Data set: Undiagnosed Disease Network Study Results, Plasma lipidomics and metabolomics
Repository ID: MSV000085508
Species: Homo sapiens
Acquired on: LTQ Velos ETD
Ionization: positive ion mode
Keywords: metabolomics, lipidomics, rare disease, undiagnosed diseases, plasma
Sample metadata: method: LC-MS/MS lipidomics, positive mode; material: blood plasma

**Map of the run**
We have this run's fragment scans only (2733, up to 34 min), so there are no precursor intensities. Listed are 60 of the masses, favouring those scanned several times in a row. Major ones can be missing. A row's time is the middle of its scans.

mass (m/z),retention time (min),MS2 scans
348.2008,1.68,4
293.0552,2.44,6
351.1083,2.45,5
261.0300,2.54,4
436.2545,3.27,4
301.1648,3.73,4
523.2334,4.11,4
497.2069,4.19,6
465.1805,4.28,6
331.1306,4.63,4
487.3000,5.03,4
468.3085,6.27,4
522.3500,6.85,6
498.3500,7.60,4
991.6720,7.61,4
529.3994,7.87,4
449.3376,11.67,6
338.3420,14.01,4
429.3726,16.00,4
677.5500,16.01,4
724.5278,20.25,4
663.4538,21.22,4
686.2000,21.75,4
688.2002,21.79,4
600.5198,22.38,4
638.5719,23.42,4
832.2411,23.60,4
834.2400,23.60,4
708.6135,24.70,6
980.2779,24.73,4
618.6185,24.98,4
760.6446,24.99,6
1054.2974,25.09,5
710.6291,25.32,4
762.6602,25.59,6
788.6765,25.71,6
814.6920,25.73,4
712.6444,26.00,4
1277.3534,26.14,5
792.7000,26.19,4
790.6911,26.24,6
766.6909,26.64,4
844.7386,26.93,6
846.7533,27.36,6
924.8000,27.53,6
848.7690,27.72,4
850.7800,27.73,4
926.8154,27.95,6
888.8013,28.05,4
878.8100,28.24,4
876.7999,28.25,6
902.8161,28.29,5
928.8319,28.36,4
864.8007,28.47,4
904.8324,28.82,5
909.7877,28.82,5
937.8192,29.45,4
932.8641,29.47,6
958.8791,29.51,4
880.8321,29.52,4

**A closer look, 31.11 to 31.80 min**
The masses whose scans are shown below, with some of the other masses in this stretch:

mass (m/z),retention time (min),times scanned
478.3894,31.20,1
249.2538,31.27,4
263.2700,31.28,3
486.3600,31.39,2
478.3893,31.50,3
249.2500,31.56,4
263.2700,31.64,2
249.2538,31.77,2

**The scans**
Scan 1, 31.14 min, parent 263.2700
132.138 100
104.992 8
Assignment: Tentative composition C14H35N2O2+. Confidence 0.74.
Peak assignments: 132.138 = C7H18NO+

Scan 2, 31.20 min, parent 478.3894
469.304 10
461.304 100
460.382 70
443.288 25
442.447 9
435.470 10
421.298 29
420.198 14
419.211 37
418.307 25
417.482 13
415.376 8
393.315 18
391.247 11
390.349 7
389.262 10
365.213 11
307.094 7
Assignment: Tentative composition C29H52NO4+. This scan alone may not settle the call.

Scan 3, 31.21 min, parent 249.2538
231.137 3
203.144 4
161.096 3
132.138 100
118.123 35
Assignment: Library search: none. Formula: undetermined. Small ions: 132.138 C7H18NO+, 118.123 C6H16NO+.

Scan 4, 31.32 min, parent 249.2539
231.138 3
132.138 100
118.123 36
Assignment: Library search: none. Formula: undetermined. Small ions: 132.138 C7H18NO+, 118.123 C6H16NO+.

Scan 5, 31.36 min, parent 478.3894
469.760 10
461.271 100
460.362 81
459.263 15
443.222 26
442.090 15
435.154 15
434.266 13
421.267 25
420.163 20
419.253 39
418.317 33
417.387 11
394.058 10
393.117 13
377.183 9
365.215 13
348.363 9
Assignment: Tentative composition C29H52NO4+. This scan alone may not settle the call.

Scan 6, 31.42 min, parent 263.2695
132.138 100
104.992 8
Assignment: Tentative composition C14H35N2O2+. Confidence 0.74.
Peak assignments: 132.138 = C7H18NO+

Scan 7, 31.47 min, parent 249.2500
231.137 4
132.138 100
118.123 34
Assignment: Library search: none. Formula: undetermined.

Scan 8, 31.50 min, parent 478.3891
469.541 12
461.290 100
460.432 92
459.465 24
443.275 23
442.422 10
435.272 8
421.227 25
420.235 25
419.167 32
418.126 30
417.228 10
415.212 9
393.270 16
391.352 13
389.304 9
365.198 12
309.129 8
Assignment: Tentative composition C29H52NO4+.

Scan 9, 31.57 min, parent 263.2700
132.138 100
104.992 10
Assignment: Tentative composition C14H35N2O2+. Confidence 0.74.
Peak assignments: 132.138 = C7H18NO+

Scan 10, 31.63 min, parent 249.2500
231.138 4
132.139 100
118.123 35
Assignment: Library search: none. Formula: undetermined.

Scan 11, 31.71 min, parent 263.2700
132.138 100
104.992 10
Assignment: Tentative composition C14H35N2O2+. Confidence 0.74.
Peak assignments: 132.138 = C7H18NO+

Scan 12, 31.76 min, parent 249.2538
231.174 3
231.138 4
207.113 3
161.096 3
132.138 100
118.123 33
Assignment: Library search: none. Formula: undetermined. Small ions: 132.138 C7H18NO+, 118.123 C6H16NO+.

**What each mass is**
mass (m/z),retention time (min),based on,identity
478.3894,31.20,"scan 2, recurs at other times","tentatively C29H52NO4+ (perhaps background, or a peak's tail)"
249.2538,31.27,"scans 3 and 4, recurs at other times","not assigned (perhaps background, or a peak's tail)"
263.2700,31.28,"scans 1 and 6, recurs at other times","tentatively C14H35N2O2+ (perhaps background, or a peak's tail)"
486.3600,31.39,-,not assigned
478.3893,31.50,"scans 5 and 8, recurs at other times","tentatively C29H52NO4+ (perhaps background, or a peak's tail)"
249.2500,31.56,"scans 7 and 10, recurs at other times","not assigned (perhaps background, or a peak's tail)"
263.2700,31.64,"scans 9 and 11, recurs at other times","tentatively C14H35N2O2+ (perhaps background, or a peak's tail)"
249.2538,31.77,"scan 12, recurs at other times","not assigned (perhaps background, or a peak's tail)"